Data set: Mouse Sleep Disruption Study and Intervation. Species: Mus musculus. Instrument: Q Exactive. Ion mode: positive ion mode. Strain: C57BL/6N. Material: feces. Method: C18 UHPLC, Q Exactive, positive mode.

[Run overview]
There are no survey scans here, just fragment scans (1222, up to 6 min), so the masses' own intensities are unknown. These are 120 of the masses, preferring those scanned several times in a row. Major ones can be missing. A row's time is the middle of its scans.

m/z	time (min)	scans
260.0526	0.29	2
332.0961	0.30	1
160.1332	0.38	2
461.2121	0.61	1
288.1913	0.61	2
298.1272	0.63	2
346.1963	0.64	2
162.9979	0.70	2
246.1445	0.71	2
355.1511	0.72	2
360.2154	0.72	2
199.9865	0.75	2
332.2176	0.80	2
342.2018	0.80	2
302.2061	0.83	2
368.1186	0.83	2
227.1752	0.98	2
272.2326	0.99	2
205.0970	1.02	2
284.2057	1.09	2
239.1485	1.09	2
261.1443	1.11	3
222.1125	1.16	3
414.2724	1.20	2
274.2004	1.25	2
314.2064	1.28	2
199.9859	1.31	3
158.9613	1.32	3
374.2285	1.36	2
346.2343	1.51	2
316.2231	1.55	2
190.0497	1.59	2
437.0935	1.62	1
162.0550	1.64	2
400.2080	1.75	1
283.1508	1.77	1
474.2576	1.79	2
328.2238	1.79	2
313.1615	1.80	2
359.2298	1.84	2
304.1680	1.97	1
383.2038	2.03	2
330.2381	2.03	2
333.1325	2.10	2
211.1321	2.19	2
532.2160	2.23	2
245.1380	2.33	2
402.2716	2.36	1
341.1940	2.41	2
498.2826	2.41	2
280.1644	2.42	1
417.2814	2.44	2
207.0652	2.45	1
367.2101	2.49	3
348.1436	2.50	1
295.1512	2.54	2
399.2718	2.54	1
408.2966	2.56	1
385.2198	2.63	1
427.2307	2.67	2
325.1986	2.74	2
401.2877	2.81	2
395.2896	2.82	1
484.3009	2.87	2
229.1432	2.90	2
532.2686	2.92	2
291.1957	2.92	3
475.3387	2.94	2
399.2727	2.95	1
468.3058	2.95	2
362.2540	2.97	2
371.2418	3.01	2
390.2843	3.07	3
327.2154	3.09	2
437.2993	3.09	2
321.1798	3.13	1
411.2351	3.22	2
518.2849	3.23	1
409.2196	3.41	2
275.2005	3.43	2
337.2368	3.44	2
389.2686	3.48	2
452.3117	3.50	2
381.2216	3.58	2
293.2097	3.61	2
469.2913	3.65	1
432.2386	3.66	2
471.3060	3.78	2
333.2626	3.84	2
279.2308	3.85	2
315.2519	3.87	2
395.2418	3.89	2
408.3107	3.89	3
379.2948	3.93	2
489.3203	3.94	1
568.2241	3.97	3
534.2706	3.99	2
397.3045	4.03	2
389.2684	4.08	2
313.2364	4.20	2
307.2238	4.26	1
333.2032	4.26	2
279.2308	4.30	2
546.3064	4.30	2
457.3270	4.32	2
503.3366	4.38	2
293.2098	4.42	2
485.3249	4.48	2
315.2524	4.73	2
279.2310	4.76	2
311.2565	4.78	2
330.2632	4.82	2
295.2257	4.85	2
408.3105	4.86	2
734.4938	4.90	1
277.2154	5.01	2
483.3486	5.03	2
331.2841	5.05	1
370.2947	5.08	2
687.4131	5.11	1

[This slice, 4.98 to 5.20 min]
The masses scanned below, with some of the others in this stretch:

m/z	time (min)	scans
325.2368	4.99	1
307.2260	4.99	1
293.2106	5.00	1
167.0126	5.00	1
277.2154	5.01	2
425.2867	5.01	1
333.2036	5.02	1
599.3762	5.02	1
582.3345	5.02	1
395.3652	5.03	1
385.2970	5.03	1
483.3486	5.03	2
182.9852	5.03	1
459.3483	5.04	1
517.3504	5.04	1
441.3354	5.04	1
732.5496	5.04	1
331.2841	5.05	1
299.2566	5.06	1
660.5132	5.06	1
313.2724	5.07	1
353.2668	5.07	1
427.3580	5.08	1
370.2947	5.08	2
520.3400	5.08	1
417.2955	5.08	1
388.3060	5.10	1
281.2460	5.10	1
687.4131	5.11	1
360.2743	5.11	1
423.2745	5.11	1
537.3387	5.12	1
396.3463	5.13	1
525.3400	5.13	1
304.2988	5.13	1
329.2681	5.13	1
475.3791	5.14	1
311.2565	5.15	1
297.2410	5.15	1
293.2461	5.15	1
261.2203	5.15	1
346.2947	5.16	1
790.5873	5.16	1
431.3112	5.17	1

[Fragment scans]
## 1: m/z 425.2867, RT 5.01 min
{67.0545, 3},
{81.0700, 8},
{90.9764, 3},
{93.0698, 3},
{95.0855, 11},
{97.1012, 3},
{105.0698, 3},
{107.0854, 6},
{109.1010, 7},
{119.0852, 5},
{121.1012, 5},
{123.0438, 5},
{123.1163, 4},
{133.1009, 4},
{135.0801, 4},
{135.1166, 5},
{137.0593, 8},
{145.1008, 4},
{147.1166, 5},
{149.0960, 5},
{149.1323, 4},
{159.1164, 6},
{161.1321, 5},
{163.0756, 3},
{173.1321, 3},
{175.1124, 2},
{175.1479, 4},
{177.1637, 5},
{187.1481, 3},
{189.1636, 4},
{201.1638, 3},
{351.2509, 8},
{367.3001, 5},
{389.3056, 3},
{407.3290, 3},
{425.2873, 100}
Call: Best ion formula, uncertain: C22H42NaO6+. This ion alone may not settle the call. Estimated probability 0.68.
Annotated peaks: m/z 67.0545 C5H7+ | m/z 81.0700 C6H9+ | m/z 93.0698 C7H9+ | m/z 95.0855 C7H11+ | m/z 97.1012 C7H13+ | m/z 105.0698 C8H9+ | m/z 107.0854 C8H11+ | m/z 109.1010 C8H13+ | m/z 119.0852 C9H11+ | m/z 121.1012 C9H13+ | m/z 123.0438 C7H7O2+ | m/z 123.1163 C9H15+ | m/z 133.1009 C10H13+ | m/z 135.0801 C9H11O+ | m/z 135.1166 C10H15+ | m/z 137.0593 C8H9O2+ | m/z 145.1008 C11H13+ | m/z 147.1166 C11H15+ | m/z 149.0960 C10H13O+ | m/z 149.1323 C11H17+ | m/z 159.1164 C12H15+ | m/z 161.1321 C12H17+ | m/z 163.0756 C10H11O2+ | m/z 173.1321 C13H17+ | m/z 175.1124 C12H15O+ | m/z 175.1479 C13H19+ | m/z 177.1637 C13H21+ | m/z 187.1481 C14H19+ | m/z 189.1636 C14H21+ | m/z 201.1638 C15H21+ | m/z 425.2873 C22H42NaO6+ (precursor)

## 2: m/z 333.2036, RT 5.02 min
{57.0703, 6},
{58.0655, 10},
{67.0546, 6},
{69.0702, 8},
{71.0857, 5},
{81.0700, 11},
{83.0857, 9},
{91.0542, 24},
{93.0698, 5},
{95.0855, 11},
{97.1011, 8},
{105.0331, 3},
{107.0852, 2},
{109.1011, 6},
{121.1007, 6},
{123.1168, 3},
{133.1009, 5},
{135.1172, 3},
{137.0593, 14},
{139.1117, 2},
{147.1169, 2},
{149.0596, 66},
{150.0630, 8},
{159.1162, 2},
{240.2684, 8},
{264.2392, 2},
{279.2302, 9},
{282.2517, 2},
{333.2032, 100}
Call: Best ion formula, uncertain: C18H30NaO4+. Estimated probability 0.58.
Annotated peaks: m/z 57.0703 C4H9+ | m/z 67.0546 C5H7+ | m/z 69.0702 C5H9+ | m/z 71.0857 C5H11+ | m/z 81.0700 C6H9+ | m/z 83.0857 C6H11+ | m/z 91.0542 C7H7+ | m/z 93.0698 C7H9+ | m/z 95.0855 C7H11+ | m/z 97.1011 C7H13+ | m/z 105.0331 C7H5O+ | m/z 109.1011 C8H13+ | m/z 121.1007 C9H13+ | m/z 123.1168 C9H15+ | m/z 133.1009 C10H13+ | m/z 135.1172 C10H15+ (loss of C8H15NaO4) | m/z 137.0593 C8H9O2+ (loss of C10H21NaO2) | m/z 149.0596 C9H9O2+ | m/z 333.2032 C18H30NaO4+ (precursor)

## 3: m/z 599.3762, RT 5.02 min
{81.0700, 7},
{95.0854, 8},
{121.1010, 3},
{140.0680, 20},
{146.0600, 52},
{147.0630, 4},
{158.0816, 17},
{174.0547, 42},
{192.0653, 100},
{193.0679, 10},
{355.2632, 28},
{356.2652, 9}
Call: Small ions: 158.0816 C7H12NO3+, 95.0854 C7H11+, 81.0700 C6H9+.

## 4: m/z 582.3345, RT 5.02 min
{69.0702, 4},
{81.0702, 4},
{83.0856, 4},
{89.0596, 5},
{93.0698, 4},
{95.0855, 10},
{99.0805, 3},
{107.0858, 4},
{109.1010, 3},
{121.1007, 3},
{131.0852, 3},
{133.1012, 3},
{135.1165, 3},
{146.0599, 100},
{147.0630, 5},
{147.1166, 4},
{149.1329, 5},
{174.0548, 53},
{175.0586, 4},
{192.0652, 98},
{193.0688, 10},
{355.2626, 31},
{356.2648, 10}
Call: Small ions: 95.0855 C7H11+, 89.0596 C4H9O2+.

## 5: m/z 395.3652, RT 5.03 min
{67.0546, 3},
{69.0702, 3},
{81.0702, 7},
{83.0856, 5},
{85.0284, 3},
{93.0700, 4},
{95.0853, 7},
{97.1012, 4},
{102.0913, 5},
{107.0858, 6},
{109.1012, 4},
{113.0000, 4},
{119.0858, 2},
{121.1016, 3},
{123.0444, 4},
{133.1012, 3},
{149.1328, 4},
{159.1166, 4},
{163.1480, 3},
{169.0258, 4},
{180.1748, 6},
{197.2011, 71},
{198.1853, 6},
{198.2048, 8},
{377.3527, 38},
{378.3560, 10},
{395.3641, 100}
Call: Best ion formula, uncertain: C24H47N2O2+. Estimated probability 0.78.
Annotated peaks: m/z 67.0546 C5H7+ | m/z 69.0702 C5H9+ | m/z 81.0702 C6H9+ | m/z 83.0856 C6H11+ | m/z 85.0284 C4H5O2+ | m/z 93.0700 C7H9+ | m/z 95.0853 C7H11+ | m/z 97.1012 C7H13+ | m/z 102.0913 C5H12NO+ | m/z 107.0858 C8H11+ | m/z 109.1012 C8H13+ | m/z 121.1016 C9H13+ | m/z 123.0444 C7H7O2+ | m/z 133.1012 C10H13+ | m/z 149.1328 C11H17+ | m/z 159.1166 C12H15+ | m/z 163.1480 C12H19+ | m/z 180.1748 C12H22N+ | m/z 197.2011 C12H25N2+ (loss of C12H22O2) | m/z 198.1853 C12H24NO+ (loss of C12H23NO) | m/z 377.3527 C24H45N2O+ (loss of H2O) | m/z 395.3641 C24H47N2O2+ (precursor)
Chance of each structure for C24H46N2O2 [M+H]+: 1,14-diazacyclohexacosane-2,15-dione, O=C1CCCCCCCCCCCNC(=O)CCCCCCCCCCCN1: 0.34 | none of these: 0.66

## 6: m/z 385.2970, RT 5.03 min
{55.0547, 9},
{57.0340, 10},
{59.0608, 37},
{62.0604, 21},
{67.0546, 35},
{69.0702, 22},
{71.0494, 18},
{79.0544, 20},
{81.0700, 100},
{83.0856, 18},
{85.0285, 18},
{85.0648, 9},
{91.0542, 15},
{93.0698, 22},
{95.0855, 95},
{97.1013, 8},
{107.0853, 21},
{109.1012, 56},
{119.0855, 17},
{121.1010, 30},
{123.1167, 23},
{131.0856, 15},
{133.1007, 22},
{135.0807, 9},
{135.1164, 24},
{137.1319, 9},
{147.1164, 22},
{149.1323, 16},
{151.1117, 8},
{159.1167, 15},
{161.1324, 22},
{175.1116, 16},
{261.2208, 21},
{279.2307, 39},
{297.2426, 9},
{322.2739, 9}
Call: Best ion formula, uncertain: C22H41O5+. Estimated probability 0.53.
Annotated peaks: m/z 55.0547 C4H7+ | m/z 57.0340 C3H5O+ | m/z 67.0546 C5H7+ | m/z 69.0702 C5H9+ | m/z 71.0494 C4H7O+ | m/z 79.0544 C6H7+ | m/z 81.0700 C6H9+ | m/z 83.0856 C6H11+ | m/z 85.0285 C4H5O2+ | m/z 85.0648 C5H9O+ | m/z 91.0542 C7H7+ | m/z 93.0698 C7H9+ | m/z 95.0855 C7H11+ | m/z 97.1013 C7H13+ | m/z 107.0853 C8H11+ | m/z 109.1012 C8H13+ | m/z 119.0855 C9H11+ | m/z 121.1010 C9H13+ | m/z 123.1167 C9H15+ | m/z 131.0856 C10H11+ | m/z 133.1007 C10H13+ | m/z 135.0807 C9H11O+ | m/z 135.1164 C10H15+ | m/z 137.1319 C10H17+ | m/z 147.1164 C11H15+ | m/z 149.1323 C11H17+ | m/z 151.1117 C10H15O+ | m/z 159.1167 C12H15+ | m/z 161.1324 C12H17+ | m/z 175.1116 C12H15O+ | m/z 279.2307 C18H31O2+ (loss of C4H10O3) | m/z 297.2426 C18H33O3+ (loss of C4H8O2)

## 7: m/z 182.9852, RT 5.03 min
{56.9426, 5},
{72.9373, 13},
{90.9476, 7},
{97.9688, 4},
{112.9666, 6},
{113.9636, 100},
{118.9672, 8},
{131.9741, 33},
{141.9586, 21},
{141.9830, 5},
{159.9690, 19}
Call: Reads as inorganic or metal-containing ion. Estimated probability 0.80.

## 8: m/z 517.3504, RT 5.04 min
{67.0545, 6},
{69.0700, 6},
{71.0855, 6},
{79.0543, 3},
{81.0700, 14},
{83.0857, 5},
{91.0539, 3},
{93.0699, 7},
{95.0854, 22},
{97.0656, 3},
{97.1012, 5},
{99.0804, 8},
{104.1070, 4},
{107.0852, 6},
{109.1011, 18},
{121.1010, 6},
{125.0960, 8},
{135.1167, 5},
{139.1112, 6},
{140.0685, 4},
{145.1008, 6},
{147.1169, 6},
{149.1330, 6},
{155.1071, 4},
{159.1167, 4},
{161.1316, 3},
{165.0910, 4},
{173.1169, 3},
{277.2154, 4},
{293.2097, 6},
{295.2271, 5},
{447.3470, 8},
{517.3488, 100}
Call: Best ion formula, uncertain: C31H49O6+. This scan alone may not settle the call. Estimated probability 0.83.
Annotated peaks: m/z 67.0545 C5H7+ | m/z 69.0700 C5H9+ | m/z 71.0855 C5H11+ | m/z 79.0543 C6H7+ | m/z 81.0700 C6H9+ | m/z 83.0857 C6H11+ | m/z 91.0539 C7H7+ | m/z 93.0699 C7H9+ | m/z 95.0854 C7H11+ | m/z 97.0656 C6H9O+ | m/z 97.1012 C7H13+ | m/z 99.0804 C6H11O+ | m/z 107.0852 C8H11+ | m/z 109.1011 C8H13+ | m/z 121.1010 C9H13+ | m/z 125.0960 C8H13O+ | m/z 135.1167 C10H15+ | m/z 139.1112 C9H15O+ | m/z 145.1008 C11H13+ | m/z 147.1169 C11H15+ | m/z 149.1330 C11H17+ | m/z 155.1071 C9H15O2+ | m/z 159.1167 C12H15+ | m/z 161.1316 C12H17+ | m/z 165.0910 C10H13O2+ | m/z 173.1169 C9H17O3+ | m/z 277.2154 C18H29O2+ | m/z 293.2097 C18H29O3+ | m/z 295.2271 C18H31O3+ | m/z 447.3470 C28H47O4+ (loss of C3H2O2) | m/z 517.3488 C31H49O6+ (precursor)

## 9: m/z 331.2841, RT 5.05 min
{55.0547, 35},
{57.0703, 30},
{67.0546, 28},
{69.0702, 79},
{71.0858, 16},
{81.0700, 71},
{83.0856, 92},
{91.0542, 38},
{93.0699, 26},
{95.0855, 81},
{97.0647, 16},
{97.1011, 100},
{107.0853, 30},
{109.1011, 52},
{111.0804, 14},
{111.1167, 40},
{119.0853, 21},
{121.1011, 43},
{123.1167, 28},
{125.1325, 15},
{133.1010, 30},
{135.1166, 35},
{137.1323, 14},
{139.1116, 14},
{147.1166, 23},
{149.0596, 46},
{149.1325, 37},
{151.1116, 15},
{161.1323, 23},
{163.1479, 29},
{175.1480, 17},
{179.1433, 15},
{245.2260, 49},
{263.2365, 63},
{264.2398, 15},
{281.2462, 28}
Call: Ion C19H39O4+, likely [M+H]+ of C19H38O4; structure open. Estimated probability 1.00.
Annotated peaks: m/z 55.0547 C4H7+ | m/z 57.0703 C4H9+ | m/z 67.0546 C5H7+ | m/z 69.0702 C5H9+ | m/z 71.0858 C5H11+ | m/z 81.0700 C6H9+ | m/z 83.0856 C6H11+ | m/z 91.0542 C7H7+ | m/z 93.0699 C7H9+ | m/z 95.0855 C7H11+ | m/z 97.0647 C6H9O+ | m/z 97.1011 C7H13+ | m/z 107.0853 C8H11+ | m/z 109.1011 C8H13+ | m/z 111.0804 C7H11O+ | m/z 111.1167 C8H15+ | m/z 119.0853 C9H11+ | m/z 121.1011 C9H13+ | m/z 123.1167 C9H15+ | m/z 125.1325 C9H17+ | m/z 133.1010 C10H13+ | m/z 135.1166 C10H15+ | m/z 137.1323 C10H17+ | m/z 139.1116 C9H15O+ | m/z 147.1166 C11H15+ | m/z 149.1325 C11H17+ | m/z 151.1116 C10H15O+ | m/z 161.1323 C12H17+ | m/z 163.1479 C12H19+ | m/z 175.1480 C13H19+ | m/z 179.1433 C12H19O+ | m/z 245.2260 C18H29+ | m/z 263.2365 C18H31O+ | m/z 281.2462 C18H33O2+
Chance of each structure for C19H38O4 [M+H]+: methyl 9,18-dihydroxyoctadecanoate, COC(=O)CCCCCCCC(O)CCCCCCCCCO: 0.18 | methyl 10,18-dihydroxyoctadecanoate, COC(=O)CCCCCCCCC(O)CCCCCCCCO: 0.16 | methyl 9,10-dihydroxyoctadecanoate, CCCCCCCCC(O)C(O)CCCCCCCC(=O)OC: 0.04 | none of these: 0.62

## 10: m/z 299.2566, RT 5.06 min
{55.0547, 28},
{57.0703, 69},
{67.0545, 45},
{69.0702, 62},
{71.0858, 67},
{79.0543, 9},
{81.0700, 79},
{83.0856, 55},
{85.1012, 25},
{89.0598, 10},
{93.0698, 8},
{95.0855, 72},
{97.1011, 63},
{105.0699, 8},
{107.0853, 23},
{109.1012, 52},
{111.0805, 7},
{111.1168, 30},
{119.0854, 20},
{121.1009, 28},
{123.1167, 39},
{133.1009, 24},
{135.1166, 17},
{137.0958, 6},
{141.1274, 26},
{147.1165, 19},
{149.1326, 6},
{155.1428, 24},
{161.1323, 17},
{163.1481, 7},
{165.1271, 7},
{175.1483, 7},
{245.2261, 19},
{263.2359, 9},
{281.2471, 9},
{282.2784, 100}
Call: Ion C18H35O3+, likely [M+H]+ of C18H34O3; structure open. Estimated probability 0.74.
Annotated peaks: m/z 55.0547 C4H7+ | m/z 57.0703 C4H9+ | m/z 67.0545 C5H7+ | m/z 69.0702 C5H9+ | m/z 71.0858 C5H11+ | m/z 79.0543 C6H7+ | m/z 81.0700 C6H9+ | m/z 83.0856 C6H11+ | m/z 85.1012 C6H13+ | m/z 93.0698 C7H9+ | m/z 95.0855 C7H11+ | m/z 97.1011 C7H13+ | m/z 105.0699 C8H9+ | m/z 107.0853 C8H11+ | m/z 109.1012 C8H13+ (loss of C10H22O3) | m/z 111.0805 C7H11O+ (loss of C11H24O2) | m/z 111.1168 C8H15+ (loss of C10H20O3) | m/z 119.0854 C9H11+ | m/z 121.1009 C9H13+ | m/z 123.1167 C9H15+ (loss of C9H20O3) | m/z 133.1009 C10H13+ | m/z 135.1166 C10H15+ | m/z 137.0958 C9H13O+ | m/z 141.1274 C9H17O+ (loss of C9H18O2) | m/z 147.1165 C11H15+ | m/z 149.1326 C11H17+ | m/z 155.1428 C10H19O+ (loss of C8H16O2) | m/z 161.1323 C12H17+ | m/z 163.1481 C12H19+ | m/z 245.2261 C18H29+ (loss of 3 H2O) | m/z 263.2359 C18H31O+ (loss of 2 H2O) | m/z 281.2471 C18H33O2+ (loss of H2O)
Chance of each structure for C18H34O3 [M+H]+: FA 18:1+1O, CCCCCCCCC1OC1CCCCCCCC(=O)O: 0.08 | none of these: 0.92

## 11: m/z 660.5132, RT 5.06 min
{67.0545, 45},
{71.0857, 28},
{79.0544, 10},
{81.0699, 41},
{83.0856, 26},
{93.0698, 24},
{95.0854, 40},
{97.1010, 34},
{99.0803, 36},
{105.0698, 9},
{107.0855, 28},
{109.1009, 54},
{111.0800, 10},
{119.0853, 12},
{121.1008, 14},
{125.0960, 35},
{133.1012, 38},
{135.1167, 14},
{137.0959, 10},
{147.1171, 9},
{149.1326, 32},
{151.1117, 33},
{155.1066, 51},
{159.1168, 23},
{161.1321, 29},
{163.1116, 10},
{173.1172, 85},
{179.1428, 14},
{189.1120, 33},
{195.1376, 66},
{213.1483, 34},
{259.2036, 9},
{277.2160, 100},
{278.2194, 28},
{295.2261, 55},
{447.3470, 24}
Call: Small ions: 161.1321 C12H17+, 159.1168 C12H15+, 149.1326 C11H17+, 147.1171 C11H15+, 135.1167 C10H15+, 133.1012 C10H13+, 121.1008 C9H13+, 119.0853 C9H11+, 109.1009 C8H13+, 107.0855 C8H11+, 105.0698 C8H9+, 97.1010 C7H13+, 95.0854 C7H11+, 93.0698 C7H9+, 83.0856 C6H11+, 81.0699 C6H9+, 79.0544 C6H7+, 71.0857 C5H11+, 67.0545 C5H7+.

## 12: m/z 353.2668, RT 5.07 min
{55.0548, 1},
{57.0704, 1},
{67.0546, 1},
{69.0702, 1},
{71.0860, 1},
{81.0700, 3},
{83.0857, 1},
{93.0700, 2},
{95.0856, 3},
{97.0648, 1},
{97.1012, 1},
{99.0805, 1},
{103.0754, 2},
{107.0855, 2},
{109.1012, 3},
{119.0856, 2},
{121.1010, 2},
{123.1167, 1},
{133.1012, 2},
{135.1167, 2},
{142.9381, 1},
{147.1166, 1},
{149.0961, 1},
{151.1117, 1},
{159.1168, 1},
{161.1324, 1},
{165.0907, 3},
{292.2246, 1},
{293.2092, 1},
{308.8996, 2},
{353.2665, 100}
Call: Comes out with scan 9, and the two masses fit one molecule, C19H38O4, as [M+H]+ there and [M+Na]+ here. Without that clue: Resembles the [M+H]+ spectrum of FA 18:3;O (m/z 295.2268); the precursor differs by +C3H6O. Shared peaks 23, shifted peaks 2. Likely C21H36O4, observed as [M+H]+. The scaffold is a hypothesis.
Annotated peaks: m/z 55.0548 C4H7+ | m/z 57.0704 C4H9+ | m/z 67.0546 C5H7+ | m/z 69.0702 C5H9+ | m/z 71.0860 C5H11+ | m/z 81.0700 C6H9+ | m/z 83.0857 C6H11+ | m/z 93.0700 C7H9+ | m/z 95.0856 C7H11+ | m/z 97.0648 C6H9O+ | m/z 97.1012 C7H13+ | m/z 99.0805 C6H11O+ | m/z 107.0855 C8H11+ | m/z 109.1012 C8H13+ | m/z 119.0856 C9H11+ | m/z 121.1010 C9H13+ | m/z 123.1167 C9H15+ | m/z 133.1012 C10H13+ | m/z 135.1167 C10H15+ | m/z 147.1166 C11H15+ | m/z 149.0961 C10H13O+ | m/z 151.1117 C10H15O+ | m/z 159.1168 C12H15+ | m/z 161.1324 C12H17+ (loss of C9H20O4) | m/z 165.0907 C10H13O2+ (loss of C11H24O2) | m/z 353.2665 C21H37O4+ (precursor)

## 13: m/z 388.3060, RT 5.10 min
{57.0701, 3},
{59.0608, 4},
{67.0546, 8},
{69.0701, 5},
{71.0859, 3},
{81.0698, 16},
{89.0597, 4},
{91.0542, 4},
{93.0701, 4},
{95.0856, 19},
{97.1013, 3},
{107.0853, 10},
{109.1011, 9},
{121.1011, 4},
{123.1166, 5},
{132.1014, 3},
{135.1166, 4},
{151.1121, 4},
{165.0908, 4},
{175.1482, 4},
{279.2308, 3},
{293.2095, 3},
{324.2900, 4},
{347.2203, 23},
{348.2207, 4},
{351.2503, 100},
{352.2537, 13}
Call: Best ion formula, uncertain: C21H42NO5+. This ion alone may not settle the call. Some main peaks are unassigned, so the spectrum may be mixed.

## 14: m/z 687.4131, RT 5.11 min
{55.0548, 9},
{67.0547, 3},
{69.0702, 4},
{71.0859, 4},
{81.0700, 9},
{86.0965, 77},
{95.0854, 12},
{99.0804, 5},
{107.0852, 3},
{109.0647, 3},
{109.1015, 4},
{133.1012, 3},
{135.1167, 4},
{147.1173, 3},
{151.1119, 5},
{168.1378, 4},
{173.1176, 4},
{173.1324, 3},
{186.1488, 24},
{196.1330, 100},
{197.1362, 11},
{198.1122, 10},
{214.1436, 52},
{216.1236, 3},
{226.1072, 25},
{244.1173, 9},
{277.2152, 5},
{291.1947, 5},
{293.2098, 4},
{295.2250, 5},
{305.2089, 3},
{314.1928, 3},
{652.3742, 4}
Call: Ion C33H59N4O11+, likely [M+NH4]+ of C33H55N3O11; structure open. Estimated probability 0.89.
Annotated peaks: m/z 55.0548 C4H7+ | m/z 81.0700 C6H9+ | m/z 86.0965 C5H12N+ | m/z 95.0854 C7H11+ | m/z 99.0804 C6H11O+ | m/z 151.1119 C10H15O+ | m/z 168.1378 C10H18NO+ | m/z 186.1488 C10H20NO2+ | m/z 196.1330 C11H18NO2+ | m/z 198.1122 C10H16NO3+ | m/z 214.1436 C11H20NO3+ | m/z 226.1072 C11H16NO4+ | m/z 244.1173 C11H18NO5+ | m/z 277.2152 C18H29O2+ | m/z 291.1947 C18H27O3+ | m/z 293.2098 C18H29O3+
Chance of each structure for C33H55N3O11 [M+NH4]+: CC(C)C1OC(=O)C(C(C)C)N(C)C(=O)C(C(C)C)OC(=O)C(C(C)C(=O)O)N(C)C(=O)C(C(C)C)OC(=O)C(C(C)C)N(C)C1=O (in silico): 0.20 | CC(C)C1OC(=O)C(C(C)C)N(C)C(=O)C(C(C)C)OC(=O)C(C(C)C)N(C)C(=O)C(C(C)C(=O)O)OC(=O)C(C(C)C)N(C)C1=O (in silico): 0.03 | none of these: 0.77

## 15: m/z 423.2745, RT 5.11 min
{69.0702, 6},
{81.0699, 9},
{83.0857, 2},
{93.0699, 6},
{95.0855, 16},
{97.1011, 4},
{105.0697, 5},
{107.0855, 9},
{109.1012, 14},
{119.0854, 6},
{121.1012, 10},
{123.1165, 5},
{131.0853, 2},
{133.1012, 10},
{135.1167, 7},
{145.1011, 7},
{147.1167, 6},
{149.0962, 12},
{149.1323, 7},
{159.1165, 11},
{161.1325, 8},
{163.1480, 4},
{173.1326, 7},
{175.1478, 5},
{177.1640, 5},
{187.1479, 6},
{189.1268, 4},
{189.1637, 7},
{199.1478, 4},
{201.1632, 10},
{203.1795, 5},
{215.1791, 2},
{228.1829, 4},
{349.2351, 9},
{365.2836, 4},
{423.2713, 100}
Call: Candidate ion formulas, none certain: C24H39O6+, score 0.58. Under C24H39O6+: assigned product ions: 349.2351 C21H33O4+, 215.1791 C16H23+, 203.1795 C15H23+, 201.1632 C15H21+, 199.1478 C15H19+, 189.1637 C14H21+, 189.1268 C13H17O+, 187.1479 C14H19+, 177.1640 C13H21+, 175.1478 C13H19+, 173.1326 C13H17+, 163.1480 C12H19+, 161.1325 C12H17+, 159.1165 C12H15+, 149.1323 C11H17+, 149.0962 C10H13O+, 147.1167 C11H15+, 145.1011 C11H13+, 135.1167 C10H15+, 133.1012 C10H13+, 131.0853 C10H11+, 123.1165 C9H15+, 121.1012 C9H13+, 119.0854 C9H11+, 109.1012 C8H13+, 107.0855 C8H11+, 105.0697 C8H9+, 97.1011 C7H13+, 95.0855 C7H11+, 93.0699 C7H9+, 83.0857 C6H11+, 81.0699 C6H9+, 69.0702 C5H9+.

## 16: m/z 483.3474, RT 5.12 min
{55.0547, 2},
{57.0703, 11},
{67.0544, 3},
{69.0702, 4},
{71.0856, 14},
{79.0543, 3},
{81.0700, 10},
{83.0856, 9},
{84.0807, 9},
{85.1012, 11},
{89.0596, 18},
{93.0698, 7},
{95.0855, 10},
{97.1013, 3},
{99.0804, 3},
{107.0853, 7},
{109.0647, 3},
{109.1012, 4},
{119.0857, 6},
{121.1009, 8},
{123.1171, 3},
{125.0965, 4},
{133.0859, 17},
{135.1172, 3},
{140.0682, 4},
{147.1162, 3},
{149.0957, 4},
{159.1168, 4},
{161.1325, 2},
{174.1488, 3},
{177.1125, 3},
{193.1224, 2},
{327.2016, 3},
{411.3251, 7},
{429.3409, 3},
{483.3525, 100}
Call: Small ions: 161.1325 C12H17+, 159.1168 C12H15+, 147.1162 C11H15+, 135.1172 C10H15+, 125.0965 C8H13O+, 123.1171 C9H15+, 121.1009 C9H13+, 119.0857 C9H11+, 109.1012 C8H13+, 107.0853 C8H11+, 97.1013 C7H13+, 95.0855 C7H11+, 93.0698 C7H9+, 89.0596 C4H9O2+, 85.1012 C6H13+, 84.0807 C5H10N+, 83.0856 C6H11+, 81.0700 C6H9+, 79.0543 C6H7+, 71.0856 C5H11+, 69.0702 C5H9+, 67.0544 C5H7+, 57.0703 C4H9+, 55.0547 C4H7+.

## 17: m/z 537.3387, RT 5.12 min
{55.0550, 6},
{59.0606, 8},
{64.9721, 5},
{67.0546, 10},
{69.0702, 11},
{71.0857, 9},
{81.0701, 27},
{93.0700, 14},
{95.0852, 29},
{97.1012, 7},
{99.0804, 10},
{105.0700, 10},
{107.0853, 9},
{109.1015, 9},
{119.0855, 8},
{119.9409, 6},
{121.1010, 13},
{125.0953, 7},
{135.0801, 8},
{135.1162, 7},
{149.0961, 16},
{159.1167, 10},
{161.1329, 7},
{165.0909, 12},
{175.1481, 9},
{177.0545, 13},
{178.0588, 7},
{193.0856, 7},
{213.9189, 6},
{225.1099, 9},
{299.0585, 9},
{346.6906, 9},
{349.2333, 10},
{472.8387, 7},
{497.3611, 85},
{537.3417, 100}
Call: Best ion formula, uncertain: C28H50NaO8+. This scan alone may not settle the call. Estimated probability 0.69.
Annotated peaks: m/z 55.0550 C4H7+ | m/z 67.0546 C5H7+ | m/z 69.0702 C5H9+ | m/z 71.0857 C5H11+ | m/z 81.0701 C6H9+ | m/z 93.0700 C7H9+ | m/z 95.0852 C7H11+ | m/z 97.1012 C7H13+ | m/z 99.0804 C6H11O+ | m/z 105.0700 C8H9+ | m/z 107.0853 C8H11+ | m/z 109.1015 C8H13+ | m/z 119.0855 C9H11+ | m/z 121.1010 C9H13+ | m/z 125.0953 C8H13O+ | m/z 135.0801 C9H11O+ | m/z 135.1162 C10H15+ | m/z 149.0961 C10H13O+ | m/z 159.1167 C12H15+ | m/z 161.1329 C12H17+ | m/z 165.0909 C10H13O2+ | m/z 175.1481 C13H19+ | m/z 177.0545 C10H9O3+ | m/z 193.0856 C11H13O3+ | m/z 225.1099 C10H18NaO4+ | m/z 349.2333 C19H34NaO4+ (loss of C9H16O4) | m/z 537.3417 C28H50NaO8+ (precursor)

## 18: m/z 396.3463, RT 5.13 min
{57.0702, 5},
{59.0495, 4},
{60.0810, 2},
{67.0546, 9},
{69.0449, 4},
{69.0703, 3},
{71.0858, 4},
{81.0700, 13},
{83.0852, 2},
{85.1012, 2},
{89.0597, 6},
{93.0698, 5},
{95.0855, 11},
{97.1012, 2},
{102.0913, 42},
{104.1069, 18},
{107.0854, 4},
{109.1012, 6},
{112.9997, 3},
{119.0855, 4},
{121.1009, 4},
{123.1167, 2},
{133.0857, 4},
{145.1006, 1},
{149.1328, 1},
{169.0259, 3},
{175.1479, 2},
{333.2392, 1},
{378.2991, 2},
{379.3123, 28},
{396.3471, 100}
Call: Composition C24H46NO3+; not identified further. Estimated probability 0.97.
Annotated peaks: m/z 57.0702 C4H9+ | m/z 59.0495 C3H7O+ | m/z 60.0810 C3H10N+ | m/z 67.0546 C5H7+ | m/z 69.0703 C5H9+ | m/z 71.0858 C5H11+ | m/z 81.0700 C6H9+ | m/z 83.0852 C6H11+ | m/z 93.0698 C7H9+ | m/z 95.0855 C7H11+ | m/z 102.0913 C5H12NO+ | m/z 104.1069 C5H14NO+ | m/z 107.0854 C8H11+ | m/z 109.1012 C8H13+ | m/z 119.0855 C9H11+ | m/z 121.1009 C9H13+ | m/z 123.1167 C9H15+ | m/z 396.3471 C24H46NO3+ (precursor)

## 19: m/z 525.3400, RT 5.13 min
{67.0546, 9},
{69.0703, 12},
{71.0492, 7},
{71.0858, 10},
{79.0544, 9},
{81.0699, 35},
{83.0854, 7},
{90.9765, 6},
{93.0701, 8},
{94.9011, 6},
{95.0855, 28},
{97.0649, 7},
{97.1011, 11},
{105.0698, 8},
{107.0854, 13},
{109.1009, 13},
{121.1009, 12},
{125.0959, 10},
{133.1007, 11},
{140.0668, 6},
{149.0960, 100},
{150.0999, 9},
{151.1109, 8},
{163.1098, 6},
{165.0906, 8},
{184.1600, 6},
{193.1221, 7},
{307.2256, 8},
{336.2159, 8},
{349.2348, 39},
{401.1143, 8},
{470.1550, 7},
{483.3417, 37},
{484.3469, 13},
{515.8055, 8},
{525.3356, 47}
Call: Small ions: 133.1007 C10H13+, 121.1009 C9H13+, 109.1009 C8H13+, 107.0854 C8H11+, 105.0698 C8H9+, 97.1011 C7H13+, 95.0855 C7H11+, 93.0701 C7H9+, 83.0854 C6H11+, 81.0699 C6H9+, 79.0544 C6H7+, 71.0858 C5H11+, 69.0703 C5H9+, 67.0546 C5H7+.

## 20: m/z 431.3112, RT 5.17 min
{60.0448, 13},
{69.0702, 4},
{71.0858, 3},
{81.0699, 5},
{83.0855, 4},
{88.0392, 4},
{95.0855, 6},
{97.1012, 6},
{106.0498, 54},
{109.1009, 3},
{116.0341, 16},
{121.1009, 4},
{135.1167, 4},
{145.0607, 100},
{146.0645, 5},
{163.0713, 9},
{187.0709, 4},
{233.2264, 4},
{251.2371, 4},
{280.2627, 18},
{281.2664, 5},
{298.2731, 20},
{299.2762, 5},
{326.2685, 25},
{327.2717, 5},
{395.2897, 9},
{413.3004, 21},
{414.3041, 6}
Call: Ion C22H43N2O6+, likely [M+H]+ of C22H42N2O6; structure open. Estimated probability 0.98. Likely class: Carboxylic acids and derivatives.
Annotated peaks: m/z 60.0448 C2H6NO+ | m/z 69.0702 C5H9+ | m/z 81.0699 C6H9+ | m/z 83.0855 C6H11+ | m/z 95.0855 C7H11+ | m/z 97.1012 C7H13+ | m/z 106.0498 C3H8NO3+ | m/z 116.0341 C4H6NO3+ | m/z 145.0607 C5H9N2O3+ | m/z 163.0713 C5H11N2O4+ | m/z 187.0709 C7H11N2O4+ | m/z 280.2627 C18H34NO+ (loss of C4H9NO5) | m/z 298.2731 C18H36NO2+ (loss of C4H7NO4) | m/z 326.2685 C19H36NO3+ (loss of C3H7NO3) | m/z 395.2897 C22H39N2O4+ (loss of 2 H2O) | m/z 413.3004 C22H41N2O5+ (loss of H2O)

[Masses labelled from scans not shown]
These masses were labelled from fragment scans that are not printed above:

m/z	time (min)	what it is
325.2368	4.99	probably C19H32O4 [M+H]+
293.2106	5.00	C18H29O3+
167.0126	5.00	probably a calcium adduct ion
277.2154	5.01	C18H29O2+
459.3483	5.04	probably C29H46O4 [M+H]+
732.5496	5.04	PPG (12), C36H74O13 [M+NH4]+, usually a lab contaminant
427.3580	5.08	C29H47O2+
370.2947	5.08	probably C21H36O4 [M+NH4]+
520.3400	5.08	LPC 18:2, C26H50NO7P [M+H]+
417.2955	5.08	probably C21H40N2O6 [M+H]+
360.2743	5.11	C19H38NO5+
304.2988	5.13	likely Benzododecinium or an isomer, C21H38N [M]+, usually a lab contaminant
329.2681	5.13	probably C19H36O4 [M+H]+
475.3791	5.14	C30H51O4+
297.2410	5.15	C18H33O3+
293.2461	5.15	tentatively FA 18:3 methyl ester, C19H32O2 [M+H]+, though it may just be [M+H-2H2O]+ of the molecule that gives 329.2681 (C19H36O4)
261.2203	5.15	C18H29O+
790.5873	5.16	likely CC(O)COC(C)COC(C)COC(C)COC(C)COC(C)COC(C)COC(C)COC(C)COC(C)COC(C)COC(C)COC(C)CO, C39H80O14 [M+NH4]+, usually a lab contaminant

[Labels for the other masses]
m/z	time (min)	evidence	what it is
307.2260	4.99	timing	probably [M+H-H2O]+ of the molecule that gives 325.2368 (C19H32O4)
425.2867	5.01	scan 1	tentatively C22H42NaO6+
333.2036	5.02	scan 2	tentatively C18H30NaO4+
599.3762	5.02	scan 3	unassigned
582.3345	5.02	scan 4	unassigned
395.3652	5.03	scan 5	tentatively C24H47N2O2+
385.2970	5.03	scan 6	tentatively C22H41O5+
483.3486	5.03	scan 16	unassigned
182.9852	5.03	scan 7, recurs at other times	probably an inorganic or metal-containing ion (perhaps background, or a peak's tail)
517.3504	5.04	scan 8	tentatively C31H49O6+
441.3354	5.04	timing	probably [M+H-H2O]+ of the molecule that gives 459.3483 (C29H46O4)
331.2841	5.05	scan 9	probably C19H38O4 [M+H]+
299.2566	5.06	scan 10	probably C18H34O3 [M+H]+
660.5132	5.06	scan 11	unassigned
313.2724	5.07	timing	probably [M+H-H2O]+ of the molecule that gives 331.2841 (C19H38O4)
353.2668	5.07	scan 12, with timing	probably C21H36O4 [M+H]+, though it may just be [M+Na]+ of the molecule that gives 331.2841 (C19H38O4)
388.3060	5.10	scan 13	tentatively C21H42NO5+ (the spectrum may be mixed)
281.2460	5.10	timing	probably [M+H-H2O]+ of the molecule that gives 299.2566 (C18H34O3)
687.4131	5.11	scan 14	probably C33H55N3O11 [M+NH4]+
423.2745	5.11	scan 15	unassigned
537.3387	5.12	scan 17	tentatively C28H50NaO8+
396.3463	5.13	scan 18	C24H46NO3+
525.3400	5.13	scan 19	unassigned
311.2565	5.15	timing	probably [M+H-H2O]+ of the molecule that gives 329.2681 (C19H36O4)
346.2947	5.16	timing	probably [M+NH4]+ of the molecule that gives 329.2681 (C19H36O4)
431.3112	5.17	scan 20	probably C22H42N2O6 [M+H]+

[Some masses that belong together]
- At 4.99 min, 2 masses probably come from one molecule, C19H32O4: 325.2368 [M+H]+ and 307.2260 [M+H-H2O]+.
- At 5.04 min, 2 masses probably come from one molecule, C29H46O4: 459.3483 [M+H]+ and 441.3354 [M+H-H2O]+.
- At 5.05 min, 2 masses probably come from one molecule, C19H38O4: 331.2841 [M+H]+ and 313.2724 [M+H-H2O]+.
- At 5.06 min, 2 masses probably come from one molecule, C18H34O3: 299.2566 [M+H]+ and 281.2460 [M+H-H2O]+.
- At 5.13 min, 3 masses probably come from one molecule, C19H36O4: 329.2681 [M+H]+, 346.2947 [M+NH4]+ and 311.2565 [M+H-H2O]+.